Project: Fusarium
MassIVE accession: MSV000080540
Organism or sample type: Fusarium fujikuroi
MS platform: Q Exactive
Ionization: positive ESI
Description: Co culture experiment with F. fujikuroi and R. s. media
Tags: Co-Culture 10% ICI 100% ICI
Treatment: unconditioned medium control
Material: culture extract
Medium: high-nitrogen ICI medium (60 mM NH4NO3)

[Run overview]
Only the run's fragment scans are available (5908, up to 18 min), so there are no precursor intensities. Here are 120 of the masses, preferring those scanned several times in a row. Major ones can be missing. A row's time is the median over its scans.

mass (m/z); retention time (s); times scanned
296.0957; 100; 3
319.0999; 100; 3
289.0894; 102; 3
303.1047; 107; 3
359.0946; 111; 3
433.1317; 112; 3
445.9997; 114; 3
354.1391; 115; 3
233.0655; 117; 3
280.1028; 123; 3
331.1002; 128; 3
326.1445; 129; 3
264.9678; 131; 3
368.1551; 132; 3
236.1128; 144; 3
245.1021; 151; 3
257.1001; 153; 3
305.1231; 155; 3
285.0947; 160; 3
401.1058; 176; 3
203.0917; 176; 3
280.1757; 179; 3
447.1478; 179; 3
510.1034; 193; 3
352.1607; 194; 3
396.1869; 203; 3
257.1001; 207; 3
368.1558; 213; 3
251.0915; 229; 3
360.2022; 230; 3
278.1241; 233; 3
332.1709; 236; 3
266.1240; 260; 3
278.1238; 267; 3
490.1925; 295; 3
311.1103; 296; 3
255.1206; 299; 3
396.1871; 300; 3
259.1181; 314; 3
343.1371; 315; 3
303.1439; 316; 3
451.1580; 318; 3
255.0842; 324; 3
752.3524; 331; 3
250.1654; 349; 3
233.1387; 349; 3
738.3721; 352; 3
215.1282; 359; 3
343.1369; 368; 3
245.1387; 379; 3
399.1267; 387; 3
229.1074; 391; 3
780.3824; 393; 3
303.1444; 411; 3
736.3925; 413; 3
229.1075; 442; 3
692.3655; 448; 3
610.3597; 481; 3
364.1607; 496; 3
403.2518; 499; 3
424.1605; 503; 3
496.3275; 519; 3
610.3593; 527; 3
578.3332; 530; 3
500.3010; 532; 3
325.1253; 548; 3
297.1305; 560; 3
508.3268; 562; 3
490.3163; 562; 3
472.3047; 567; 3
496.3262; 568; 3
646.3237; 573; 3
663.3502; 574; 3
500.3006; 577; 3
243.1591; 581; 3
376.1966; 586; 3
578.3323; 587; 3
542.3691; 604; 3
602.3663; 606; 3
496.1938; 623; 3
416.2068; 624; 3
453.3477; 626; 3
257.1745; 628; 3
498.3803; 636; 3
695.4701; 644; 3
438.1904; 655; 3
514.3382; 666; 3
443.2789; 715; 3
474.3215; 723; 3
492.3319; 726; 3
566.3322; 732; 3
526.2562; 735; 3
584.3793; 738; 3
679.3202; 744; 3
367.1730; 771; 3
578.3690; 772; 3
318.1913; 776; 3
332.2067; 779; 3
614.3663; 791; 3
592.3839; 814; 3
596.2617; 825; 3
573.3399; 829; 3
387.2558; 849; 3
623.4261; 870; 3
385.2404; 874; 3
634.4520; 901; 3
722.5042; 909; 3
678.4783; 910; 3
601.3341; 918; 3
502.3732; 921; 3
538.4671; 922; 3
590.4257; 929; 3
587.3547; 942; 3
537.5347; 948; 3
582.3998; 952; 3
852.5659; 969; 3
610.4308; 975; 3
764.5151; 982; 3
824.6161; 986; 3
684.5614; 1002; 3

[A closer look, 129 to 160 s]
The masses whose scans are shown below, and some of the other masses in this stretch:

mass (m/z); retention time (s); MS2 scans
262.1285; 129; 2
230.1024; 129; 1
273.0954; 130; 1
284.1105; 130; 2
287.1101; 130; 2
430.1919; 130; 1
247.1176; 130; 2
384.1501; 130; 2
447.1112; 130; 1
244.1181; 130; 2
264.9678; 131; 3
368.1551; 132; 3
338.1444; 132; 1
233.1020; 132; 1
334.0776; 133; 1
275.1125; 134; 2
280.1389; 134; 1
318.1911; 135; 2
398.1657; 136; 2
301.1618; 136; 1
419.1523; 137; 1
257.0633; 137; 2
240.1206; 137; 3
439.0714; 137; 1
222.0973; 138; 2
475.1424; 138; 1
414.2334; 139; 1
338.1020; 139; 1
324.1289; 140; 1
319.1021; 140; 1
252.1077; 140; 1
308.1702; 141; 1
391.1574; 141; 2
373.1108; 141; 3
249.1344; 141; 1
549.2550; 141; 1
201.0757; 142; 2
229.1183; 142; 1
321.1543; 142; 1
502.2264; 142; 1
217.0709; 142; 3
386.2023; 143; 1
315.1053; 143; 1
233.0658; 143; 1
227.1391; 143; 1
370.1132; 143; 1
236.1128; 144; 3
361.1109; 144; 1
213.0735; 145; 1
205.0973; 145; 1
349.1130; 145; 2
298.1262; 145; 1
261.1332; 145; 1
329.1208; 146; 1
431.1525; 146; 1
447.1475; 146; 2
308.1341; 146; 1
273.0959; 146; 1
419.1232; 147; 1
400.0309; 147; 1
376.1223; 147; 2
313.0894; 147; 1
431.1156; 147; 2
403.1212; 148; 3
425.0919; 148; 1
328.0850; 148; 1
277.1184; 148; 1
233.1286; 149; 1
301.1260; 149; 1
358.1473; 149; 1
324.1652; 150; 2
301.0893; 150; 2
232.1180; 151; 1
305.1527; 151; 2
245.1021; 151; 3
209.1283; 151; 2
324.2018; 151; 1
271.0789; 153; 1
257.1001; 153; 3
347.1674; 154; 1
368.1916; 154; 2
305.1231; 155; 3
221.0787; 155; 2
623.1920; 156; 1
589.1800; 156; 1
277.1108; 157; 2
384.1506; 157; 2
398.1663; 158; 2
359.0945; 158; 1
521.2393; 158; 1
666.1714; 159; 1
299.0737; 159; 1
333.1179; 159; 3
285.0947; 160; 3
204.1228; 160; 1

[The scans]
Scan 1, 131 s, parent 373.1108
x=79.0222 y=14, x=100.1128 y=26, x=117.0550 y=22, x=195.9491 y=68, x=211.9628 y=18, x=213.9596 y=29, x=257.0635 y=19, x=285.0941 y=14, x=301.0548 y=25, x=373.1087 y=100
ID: Small ions: 117.0550 C5H9O3+, 100.1128 C6H14N+.

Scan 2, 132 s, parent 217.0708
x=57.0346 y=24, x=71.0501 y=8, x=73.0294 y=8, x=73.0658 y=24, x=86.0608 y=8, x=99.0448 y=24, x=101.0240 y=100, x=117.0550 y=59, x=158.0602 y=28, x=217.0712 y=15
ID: Ion C9H13O6+, likely [M+H]+ of C9H12O6; structure open.
Assigned peaks:
m/z 57.0346 C3H5O+
m/z 71.0501 C4H7O+
m/z 73.0294 C3H5O2+
m/z 73.0658 C4H9O+
m/z 99.0448 C5H7O2+
m/z 101.0240 C4H5O3+
m/z 117.0550 C5H9O3+
m/z 217.0712 C9H13O6+ precursor

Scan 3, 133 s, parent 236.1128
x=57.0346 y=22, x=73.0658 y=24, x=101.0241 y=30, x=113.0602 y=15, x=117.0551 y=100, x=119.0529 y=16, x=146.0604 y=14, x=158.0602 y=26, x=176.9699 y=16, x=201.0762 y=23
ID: Tentative composition C9H18NO6+.
Assigned peaks:
m/z 57.0346 C3H5O+
m/z 73.0658 C4H9O+
m/z 101.0241 C4H5O3+
m/z 113.0602 C6H9O2+
m/z 117.0551 C5H9O3+
m/z 201.0762 C9H13O5+ (H2O + NH3 lost)

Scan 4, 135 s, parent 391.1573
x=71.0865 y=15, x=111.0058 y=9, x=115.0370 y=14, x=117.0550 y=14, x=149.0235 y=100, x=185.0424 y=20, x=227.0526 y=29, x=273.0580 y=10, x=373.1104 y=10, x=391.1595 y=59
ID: Small ions: 117.0550 C5H9O3+, 71.0865 C5H11+. Candidate ion formulas, none certain: C15H28NaO10+, score 0.30.

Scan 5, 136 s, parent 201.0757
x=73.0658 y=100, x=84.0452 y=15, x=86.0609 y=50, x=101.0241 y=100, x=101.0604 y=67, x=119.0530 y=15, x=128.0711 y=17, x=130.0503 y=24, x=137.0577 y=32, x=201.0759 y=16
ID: Tentative composition C9H13O5+. May be an in-source fragment.
Assigned peaks:
m/z 73.0658 C4H9O+
m/z 101.0241 C4H5O3+
m/z 101.0604 C5H9O2+
m/z 201.0759 C9H13O5+ precursor

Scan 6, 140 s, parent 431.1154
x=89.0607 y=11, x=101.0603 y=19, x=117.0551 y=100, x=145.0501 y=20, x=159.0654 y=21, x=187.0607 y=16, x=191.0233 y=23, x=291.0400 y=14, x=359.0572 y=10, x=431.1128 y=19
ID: Small ions: 117.0551 C5H9O3+, 101.0603 C5H9O2+, 89.0607 C4H9O2+.

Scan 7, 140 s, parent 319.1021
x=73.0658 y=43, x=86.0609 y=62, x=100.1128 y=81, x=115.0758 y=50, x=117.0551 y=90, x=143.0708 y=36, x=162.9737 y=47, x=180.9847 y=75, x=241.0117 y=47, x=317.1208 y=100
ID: Small ions: 117.0551 C5H9O3+, 100.1128 C6H14N+, 86.0609 C4H8NO+, 73.0658 C4H9O+.

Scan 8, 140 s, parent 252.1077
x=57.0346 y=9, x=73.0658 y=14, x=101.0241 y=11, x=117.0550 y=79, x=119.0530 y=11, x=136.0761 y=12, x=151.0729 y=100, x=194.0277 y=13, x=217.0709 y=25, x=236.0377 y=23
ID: Neutral losses: H2O + NH3 to 217.0709. Small ions: 117.0550 C5H9O3+, 101.0241 C4H5O3+, 73.0658 C4H9O+, 57.0346 C3H5O+.

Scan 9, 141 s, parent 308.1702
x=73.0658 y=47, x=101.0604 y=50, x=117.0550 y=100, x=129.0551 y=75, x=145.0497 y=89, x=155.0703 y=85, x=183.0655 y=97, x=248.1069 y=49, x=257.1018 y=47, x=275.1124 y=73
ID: Tentative composition C13H26NO7+.
Assigned peaks:
m/z 73.0658 C4H9O+
m/z 101.0604 C5H9O2+
m/z 117.0550 C5H9O3+
m/z 129.0551 C6H9O3+
m/z 145.0497 C6H9O4+
m/z 155.0703 C8H11O3+

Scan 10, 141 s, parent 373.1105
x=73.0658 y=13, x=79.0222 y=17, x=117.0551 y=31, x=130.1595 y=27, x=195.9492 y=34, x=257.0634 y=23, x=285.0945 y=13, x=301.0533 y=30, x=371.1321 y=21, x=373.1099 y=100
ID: Small ions: 130.1595 C8H20N+, 117.0551 C5H9O3+, 73.0658 C4H9O+.

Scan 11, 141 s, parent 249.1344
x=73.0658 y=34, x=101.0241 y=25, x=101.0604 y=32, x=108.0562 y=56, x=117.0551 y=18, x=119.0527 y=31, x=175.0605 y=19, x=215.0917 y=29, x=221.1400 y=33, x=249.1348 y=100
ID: Neutral losses: CO to 221.1400. Small ions: 117.0551 C5H9O3+, 101.0604 C5H9O2+, 101.0241 C4H5O3+, 73.0658 C4H9O+.

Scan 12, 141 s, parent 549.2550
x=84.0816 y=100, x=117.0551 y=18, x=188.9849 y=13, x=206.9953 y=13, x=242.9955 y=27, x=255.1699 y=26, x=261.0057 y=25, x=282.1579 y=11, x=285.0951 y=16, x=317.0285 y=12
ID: Small ions: 117.0551 C5H9O3+, 84.0816 C5H10N+. Commonly read as 84.0816 (lysine or pipecolate immonium), though other structures fit.

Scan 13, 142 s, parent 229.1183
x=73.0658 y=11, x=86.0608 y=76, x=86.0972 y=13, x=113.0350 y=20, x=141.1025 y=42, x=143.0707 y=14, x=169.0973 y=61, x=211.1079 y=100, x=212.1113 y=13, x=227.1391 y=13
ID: Ion C10H17N2O4+, likely [M+H]+ of C10H16N2O4; structure open. Class: Carboxylic acids and derivatives.
Assigned peaks:
m/z 73.0658 C4H9O+
m/z 86.0608 C4H8NO+
m/z 86.0972 C5H12N+
m/z 113.0350 C4H5N2O2+
m/z 141.1025 C7H13N2O+ (C3H4O3 lost)
m/z 169.0973 C8H13N2O2+ (C2H4O2 lost)
m/z 211.1079 C10H15N2O3+ (H2O lost)

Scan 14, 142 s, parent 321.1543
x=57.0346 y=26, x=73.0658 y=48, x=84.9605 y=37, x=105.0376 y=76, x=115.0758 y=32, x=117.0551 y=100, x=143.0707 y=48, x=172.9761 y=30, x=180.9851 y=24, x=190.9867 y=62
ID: Small ions: 117.0551 C5H9O3+, 73.0658 C4H9O+, 57.0346 C3H5O+.

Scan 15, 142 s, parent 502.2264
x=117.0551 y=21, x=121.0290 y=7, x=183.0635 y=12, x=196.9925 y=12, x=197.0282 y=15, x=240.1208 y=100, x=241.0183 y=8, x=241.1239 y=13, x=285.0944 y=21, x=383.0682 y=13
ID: Small ions: 117.0551 C5H9O3+.

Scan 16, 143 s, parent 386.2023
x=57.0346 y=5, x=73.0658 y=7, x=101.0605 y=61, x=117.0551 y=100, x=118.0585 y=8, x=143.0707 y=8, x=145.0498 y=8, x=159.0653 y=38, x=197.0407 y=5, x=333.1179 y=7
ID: Tentative composition C15H32NO10+.
Assigned peaks:
m/z 57.0346 C3H5O+
m/z 73.0658 C4H9O+
m/z 101.0605 C5H9O2+
m/z 117.0551 C5H9O3+
m/z 145.0498 C6H9O4+
m/z 159.0653 C7H11O4+

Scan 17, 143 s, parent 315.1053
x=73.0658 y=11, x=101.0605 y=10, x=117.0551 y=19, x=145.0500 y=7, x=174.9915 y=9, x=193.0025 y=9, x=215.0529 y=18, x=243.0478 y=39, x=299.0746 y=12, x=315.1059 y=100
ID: Small ions: 117.0551 C5H9O3+, 101.0605 C5H9O2+, 73.0658 C4H9O+.

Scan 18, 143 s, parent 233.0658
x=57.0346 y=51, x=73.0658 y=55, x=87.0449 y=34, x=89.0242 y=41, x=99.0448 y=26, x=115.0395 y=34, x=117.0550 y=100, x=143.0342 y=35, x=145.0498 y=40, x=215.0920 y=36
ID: Formula C9H12O7 ([M+H]+), rings plus double bonds: 4. No structure assigned.
Assigned peaks:
m/z 57.0346 C3H5O+
m/z 73.0658 C4H9O+
m/z 87.0449 C4H7O2+
m/z 89.0242 C3H5O3+
m/z 99.0448 C5H7O2+
m/z 115.0395 C5H7O3+
m/z 117.0550 C5H9O3+
m/z 143.0342 C6H7O4+ (C3H6O3 lost)
m/z 145.0498 C6H9O4+ (C3H4O3 lost)

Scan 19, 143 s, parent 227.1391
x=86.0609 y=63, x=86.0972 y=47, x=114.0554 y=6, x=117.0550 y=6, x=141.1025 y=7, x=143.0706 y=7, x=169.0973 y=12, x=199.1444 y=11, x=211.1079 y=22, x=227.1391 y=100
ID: Composition C11H19N2O3+; not identified further. Class: Carboxylic acids and derivatives.
Assigned peaks:
m/z 86.0609 C4H8NO+
m/z 86.0972 C5H12N+
m/z 114.0554 C5H8NO2+
m/z 117.0550 C5H9O3+
m/z 141.1025 C7H13N2O+ (C4H6O2 lost)
m/z 169.0973 C8H13N2O2+ (C3H6O lost)
m/z 199.1444 C10H19N2O2+ (CO lost)
m/z 211.1079 C10H15N2O3+ (CH4 lost)
m/z 227.1391 C11H19N2O3+ precursor

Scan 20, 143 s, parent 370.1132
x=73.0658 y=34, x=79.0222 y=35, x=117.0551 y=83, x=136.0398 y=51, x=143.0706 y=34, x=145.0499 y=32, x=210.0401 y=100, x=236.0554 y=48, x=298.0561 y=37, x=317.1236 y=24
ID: Candidate ion formulas, none certain: C16H20NO9+, score 0.67. Assuming C16H20NO9+: assigned ions: 298.0561 C12H12NO8+, 236.0554 C11H10NO5+, 210.0401 C9H8NO5+, 145.0499 C6H9O4+, 117.0551 C5H9O3+, 73.0658 C4H9O+.

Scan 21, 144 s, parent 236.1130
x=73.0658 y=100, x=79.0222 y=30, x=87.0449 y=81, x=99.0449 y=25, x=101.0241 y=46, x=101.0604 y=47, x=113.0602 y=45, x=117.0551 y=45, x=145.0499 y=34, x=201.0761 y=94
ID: Ion C9H18NO6+, likely [M+NH4]+ of C9H14O6; structure open.
Assigned peaks:
m/z 73.0658 C4H9O+
m/z 87.0449 C4H7O2+
m/z 99.0449 C5H7O2+
m/z 101.0241 C4H5O3+
m/z 101.0604 C5H9O2+
m/z 113.0602 C6H9O2+
m/z 117.0551 C5H9O3+
m/z 145.0499 C6H9O4+ (C3H9NO2 lost)
m/z 201.0761 C9H13O5+ (H2O + NH3 lost)

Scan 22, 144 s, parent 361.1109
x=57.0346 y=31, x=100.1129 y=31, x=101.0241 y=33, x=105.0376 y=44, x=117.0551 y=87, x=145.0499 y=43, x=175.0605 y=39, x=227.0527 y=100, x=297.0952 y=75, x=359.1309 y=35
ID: Neutral losses: CH2O2 + H2O to 297.0952. Small ions: 117.0551 C5H9O3+, 101.0241 C4H5O3+, 100.1129 C6H14N+.

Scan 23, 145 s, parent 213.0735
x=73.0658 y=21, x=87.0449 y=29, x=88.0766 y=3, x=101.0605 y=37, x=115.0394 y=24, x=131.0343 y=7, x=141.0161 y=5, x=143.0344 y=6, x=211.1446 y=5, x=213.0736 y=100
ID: Small ions: 115.0394 C5H7O3+, 101.0605 C5H9O2+, 87.0449 C4H7O2+, 73.0658 C4H9O+. Candidate ion formulas, none certain: C8H14NaO5+, score 0.22.

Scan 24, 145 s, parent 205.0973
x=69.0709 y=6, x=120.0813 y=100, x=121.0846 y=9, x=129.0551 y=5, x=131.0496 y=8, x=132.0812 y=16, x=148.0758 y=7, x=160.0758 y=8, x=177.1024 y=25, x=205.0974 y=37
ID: [M+H]+ of C11H12N2O2; a weak lead is O=C1CNC(=O)C(Cc2ccccc2)N1 or something close to it.
Assigned peaks:
m/z 69.0709 C5H9+
m/z 120.0813 C8H10N+ (C3H3NO2 lost)
m/z 131.0496 C9H7O+ (C2H6N2O lost)
m/z 132.0812 C9H10N+ (C2H3NO2 lost)
m/z 148.0758 C9H10NO+ (C2H3NO lost)
m/z 160.0758 C10H10NO+ (CH3NO lost)
m/z 177.1024 C10H13N2O+ (CO lost)

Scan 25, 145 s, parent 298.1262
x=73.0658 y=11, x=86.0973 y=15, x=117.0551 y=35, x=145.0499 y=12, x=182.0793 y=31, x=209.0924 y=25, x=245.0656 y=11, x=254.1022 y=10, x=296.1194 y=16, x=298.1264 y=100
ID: Small ions: 117.0551 C5H9O3+, 86.0973 C5H12N+, 73.0658 C4H9O+. Commonly read as 86.0973 (leucine or isoleucine immonium), though other structures fit.

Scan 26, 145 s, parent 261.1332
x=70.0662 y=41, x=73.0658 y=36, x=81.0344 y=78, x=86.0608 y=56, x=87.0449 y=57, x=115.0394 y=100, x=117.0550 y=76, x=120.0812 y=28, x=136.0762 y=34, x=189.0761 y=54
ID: Small ions: 120.0812 C8H10N+, 117.0550 C5H9O3+, 115.0394 C5H7O3+, 87.0449 C4H7O2+, 86.0608 C4H8NO+, 81.0344 C5H5O+, 73.0658 C4H9O+, 70.0662 C4H8N+. Commonly read as 120.0812 (phenylalanine immonium), 70.0662 (proline immonium), though other structures fit.

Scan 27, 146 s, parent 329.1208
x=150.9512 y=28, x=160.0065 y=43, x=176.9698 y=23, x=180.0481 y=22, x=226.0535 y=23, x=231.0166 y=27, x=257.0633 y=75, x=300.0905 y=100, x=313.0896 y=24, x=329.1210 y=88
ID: Tentative composition C13H22NaO8+. This ion alone may not settle the call. Some main peaks are unassigned, so the spectrum may be mixed.

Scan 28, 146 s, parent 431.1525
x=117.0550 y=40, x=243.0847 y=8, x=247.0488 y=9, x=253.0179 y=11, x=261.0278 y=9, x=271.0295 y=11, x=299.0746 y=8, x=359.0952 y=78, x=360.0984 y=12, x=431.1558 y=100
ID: Small ions: 117.0550 C5H9O3+.

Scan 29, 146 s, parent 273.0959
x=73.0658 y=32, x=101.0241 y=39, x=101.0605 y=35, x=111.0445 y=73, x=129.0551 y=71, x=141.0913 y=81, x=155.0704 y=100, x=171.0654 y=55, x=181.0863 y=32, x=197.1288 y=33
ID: Tentative composition C12H17O7+. This ion alone may not settle the call.
Assigned peaks:
m/z 73.0658 C4H9O+
m/z 101.0241 C4H5O3+
m/z 101.0605 C5H9O2+
m/z 111.0445 C6H7O2+
m/z 129.0551 C6H9O3+
m/z 141.0913 C8H13O2+
m/z 155.0704 C8H11O3+
m/z 171.0654 C8H11O4+
m/z 181.0863 C10H13O3+ (C2H4O4 lost)

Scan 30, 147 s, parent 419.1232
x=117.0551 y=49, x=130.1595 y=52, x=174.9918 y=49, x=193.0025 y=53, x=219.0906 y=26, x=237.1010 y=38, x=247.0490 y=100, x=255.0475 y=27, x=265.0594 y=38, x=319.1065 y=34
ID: Tentative composition C18H20ClN6O4+.
Assigned peaks:
m/z 117.0551 C5H9O3+
m/z 174.9918 C5H4ClN2O3+
m/z 265.0594 C10H10ClN6O+
m/z 319.1065 C14H16ClN6O+

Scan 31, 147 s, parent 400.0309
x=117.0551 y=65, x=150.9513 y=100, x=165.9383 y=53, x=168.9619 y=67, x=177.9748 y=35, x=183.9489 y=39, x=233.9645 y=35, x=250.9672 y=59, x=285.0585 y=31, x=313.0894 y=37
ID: Reads as inorganic or metal-containing ion.

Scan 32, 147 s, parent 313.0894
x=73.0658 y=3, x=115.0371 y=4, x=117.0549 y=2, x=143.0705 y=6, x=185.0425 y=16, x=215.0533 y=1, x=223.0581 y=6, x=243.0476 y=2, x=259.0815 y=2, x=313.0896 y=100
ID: Tentative composition C12H18NaO8+.
Assigned peaks:
m/z 73.0658 C4H9O+
m/z 115.0371 C3H8NaO3+
m/z 117.0549 C5H9O3+
m/z 185.0425 C6H10NaO5+
m/z 215.0533 C7H12NaO6+ (C5H6O2 lost)
m/z 223.0581 C9H12NaO5+ (C3H6O3 lost)
m/z 243.0476 C8H12NaO7+ (C4H6O lost)
m/z 259.0815 C11H15O7+ (CH3NaO lost)
m/z 313.0896 C12H18NaO8+ precursor

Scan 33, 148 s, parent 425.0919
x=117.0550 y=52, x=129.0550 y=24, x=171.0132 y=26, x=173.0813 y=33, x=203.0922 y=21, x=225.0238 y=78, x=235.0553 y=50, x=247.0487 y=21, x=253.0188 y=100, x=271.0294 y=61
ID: Small ions: 117.0550 C5H9O3+.

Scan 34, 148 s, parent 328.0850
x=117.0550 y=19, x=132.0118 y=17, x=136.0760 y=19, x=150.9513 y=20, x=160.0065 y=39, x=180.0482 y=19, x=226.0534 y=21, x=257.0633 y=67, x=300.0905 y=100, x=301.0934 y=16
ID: Neutral losses: CO to 300.0905. Small ions: 117.0550 C5H9O3+.

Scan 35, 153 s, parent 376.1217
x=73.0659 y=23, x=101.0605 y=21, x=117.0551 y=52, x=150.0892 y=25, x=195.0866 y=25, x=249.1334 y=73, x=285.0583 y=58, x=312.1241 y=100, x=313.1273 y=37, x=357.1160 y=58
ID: Neutral losses: C3H9NO2 to 285.0583. Small ions: 117.0551 C5H9O3+, 101.0605 C5H9O2+, 73.0659 C4H9O+.

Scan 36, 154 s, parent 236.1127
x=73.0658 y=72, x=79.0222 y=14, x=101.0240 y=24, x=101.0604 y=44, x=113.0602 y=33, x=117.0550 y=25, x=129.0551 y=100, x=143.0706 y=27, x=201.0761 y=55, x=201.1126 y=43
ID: Ion C9H18NO6+, likely [M+NH4]+ of C9H14O6; structure open.
Assigned peaks:
m/z 73.0658 C4H9O+
m/z 101.0240 C4H5O3+
m/z 101.0604 C5H9O2+
m/z 113.0602 C6H9O2+
m/z 117.0550 C5H9O3+
m/z 129.0551 C6H9O3+
m/z 201.0761 C9H13O5+ (H2O + NH3 lost)

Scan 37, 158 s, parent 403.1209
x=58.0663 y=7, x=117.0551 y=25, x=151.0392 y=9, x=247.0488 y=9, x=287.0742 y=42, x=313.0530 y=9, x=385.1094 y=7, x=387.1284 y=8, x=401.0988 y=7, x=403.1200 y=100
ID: Tentative composition C15H24NaO11+. This ion alone may not settle the call.
Assigned peaks:
m/z 117.0551 C5H9O3+
m/z 151.0392 C8H7O3+
m/z 287.0742 C10H16NaO8+
m/z 313.0530 C11H14NaO9+ (C4H10O2 lost)
m/z 403.1200 C15H24NaO11+ precursor

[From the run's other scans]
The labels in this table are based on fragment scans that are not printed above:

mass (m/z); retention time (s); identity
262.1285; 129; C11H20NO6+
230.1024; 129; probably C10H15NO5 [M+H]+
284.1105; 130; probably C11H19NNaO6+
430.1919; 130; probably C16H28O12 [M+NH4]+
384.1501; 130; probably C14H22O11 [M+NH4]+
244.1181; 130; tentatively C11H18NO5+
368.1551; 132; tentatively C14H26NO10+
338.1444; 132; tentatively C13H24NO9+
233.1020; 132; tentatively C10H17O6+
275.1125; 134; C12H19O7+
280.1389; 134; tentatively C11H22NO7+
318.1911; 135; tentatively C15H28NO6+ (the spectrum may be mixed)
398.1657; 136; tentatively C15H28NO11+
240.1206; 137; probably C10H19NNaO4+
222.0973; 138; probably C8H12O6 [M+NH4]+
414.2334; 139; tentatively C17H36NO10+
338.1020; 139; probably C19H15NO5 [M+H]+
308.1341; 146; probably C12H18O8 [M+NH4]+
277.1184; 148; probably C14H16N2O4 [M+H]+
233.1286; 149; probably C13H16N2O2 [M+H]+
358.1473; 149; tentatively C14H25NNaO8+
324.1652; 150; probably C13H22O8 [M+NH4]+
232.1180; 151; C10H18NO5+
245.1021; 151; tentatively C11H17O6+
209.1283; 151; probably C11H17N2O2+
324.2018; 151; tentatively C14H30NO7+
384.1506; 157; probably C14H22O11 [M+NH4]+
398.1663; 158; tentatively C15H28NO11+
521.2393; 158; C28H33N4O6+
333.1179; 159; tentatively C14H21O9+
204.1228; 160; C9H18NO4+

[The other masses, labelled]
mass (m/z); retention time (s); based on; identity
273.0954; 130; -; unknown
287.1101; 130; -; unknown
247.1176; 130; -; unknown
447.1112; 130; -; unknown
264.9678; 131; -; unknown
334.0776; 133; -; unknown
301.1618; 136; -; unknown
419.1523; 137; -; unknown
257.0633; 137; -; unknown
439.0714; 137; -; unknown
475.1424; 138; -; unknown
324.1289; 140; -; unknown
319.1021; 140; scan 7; unknown
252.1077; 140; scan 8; unknown
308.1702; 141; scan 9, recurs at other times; tentatively C13H26NO7+ (perhaps background, or a peak's tail)
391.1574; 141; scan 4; unknown
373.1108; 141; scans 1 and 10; unknown
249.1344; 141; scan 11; unknown
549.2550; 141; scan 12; unknown
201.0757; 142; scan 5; tentatively C9H13O5+
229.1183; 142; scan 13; probably C10H16N2O4 [M+H]+
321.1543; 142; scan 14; unknown
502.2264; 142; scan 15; unknown
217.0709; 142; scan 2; probably C9H12O6 [M+H]+
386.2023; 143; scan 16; tentatively C15H32NO10+
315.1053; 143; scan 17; unknown
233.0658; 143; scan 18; probably C9H12O7 [M+H]+
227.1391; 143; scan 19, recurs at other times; C11H19N2O3+ (perhaps background, or a peak's tail)
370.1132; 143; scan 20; unknown
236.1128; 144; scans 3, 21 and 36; probably C9H14O6 [M+NH4]+
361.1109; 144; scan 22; unknown
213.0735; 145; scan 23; unknown
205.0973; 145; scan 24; tentatively O=C1CNC(=O)C(Cc2ccccc2)N1 or an isomer, C11H12N2O2 [M+H]+
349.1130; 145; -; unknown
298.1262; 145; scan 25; unknown
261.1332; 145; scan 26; unknown
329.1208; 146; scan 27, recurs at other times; tentatively C13H22NaO8+ (the spectrum may be mixed) (perhaps background, or a peak's tail)
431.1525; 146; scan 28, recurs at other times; unknown (perhaps background, or a peak's tail)
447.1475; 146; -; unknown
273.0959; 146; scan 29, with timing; probably [M+H-H2O]+ of the molecule that gives 308.1341 (C12H18O8)
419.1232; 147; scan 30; tentatively C18H20ClN6O4+
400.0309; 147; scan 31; probably an inorganic or metal-containing ion
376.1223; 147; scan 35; unknown
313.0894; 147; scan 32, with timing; probably [M+Na]+ of the molecule that gives 308.1341 (C12H18O8)
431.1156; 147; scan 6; unknown
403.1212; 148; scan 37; tentatively C15H24NaO11+
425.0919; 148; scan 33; unknown
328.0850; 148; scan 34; unknown
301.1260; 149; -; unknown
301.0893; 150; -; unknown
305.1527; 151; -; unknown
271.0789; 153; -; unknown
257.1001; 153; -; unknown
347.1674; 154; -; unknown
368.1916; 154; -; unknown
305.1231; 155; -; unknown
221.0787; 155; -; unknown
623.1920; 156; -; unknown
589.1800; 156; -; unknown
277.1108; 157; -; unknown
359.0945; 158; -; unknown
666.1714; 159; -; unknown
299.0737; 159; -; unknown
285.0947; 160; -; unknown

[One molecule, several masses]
- At 146 s, 3 masses probably come from one molecule, C12H18O8: 308.1341 [M+NH4]+, 313.0894 [M+Na]+ and 273.0959 [M+H-H2O]+.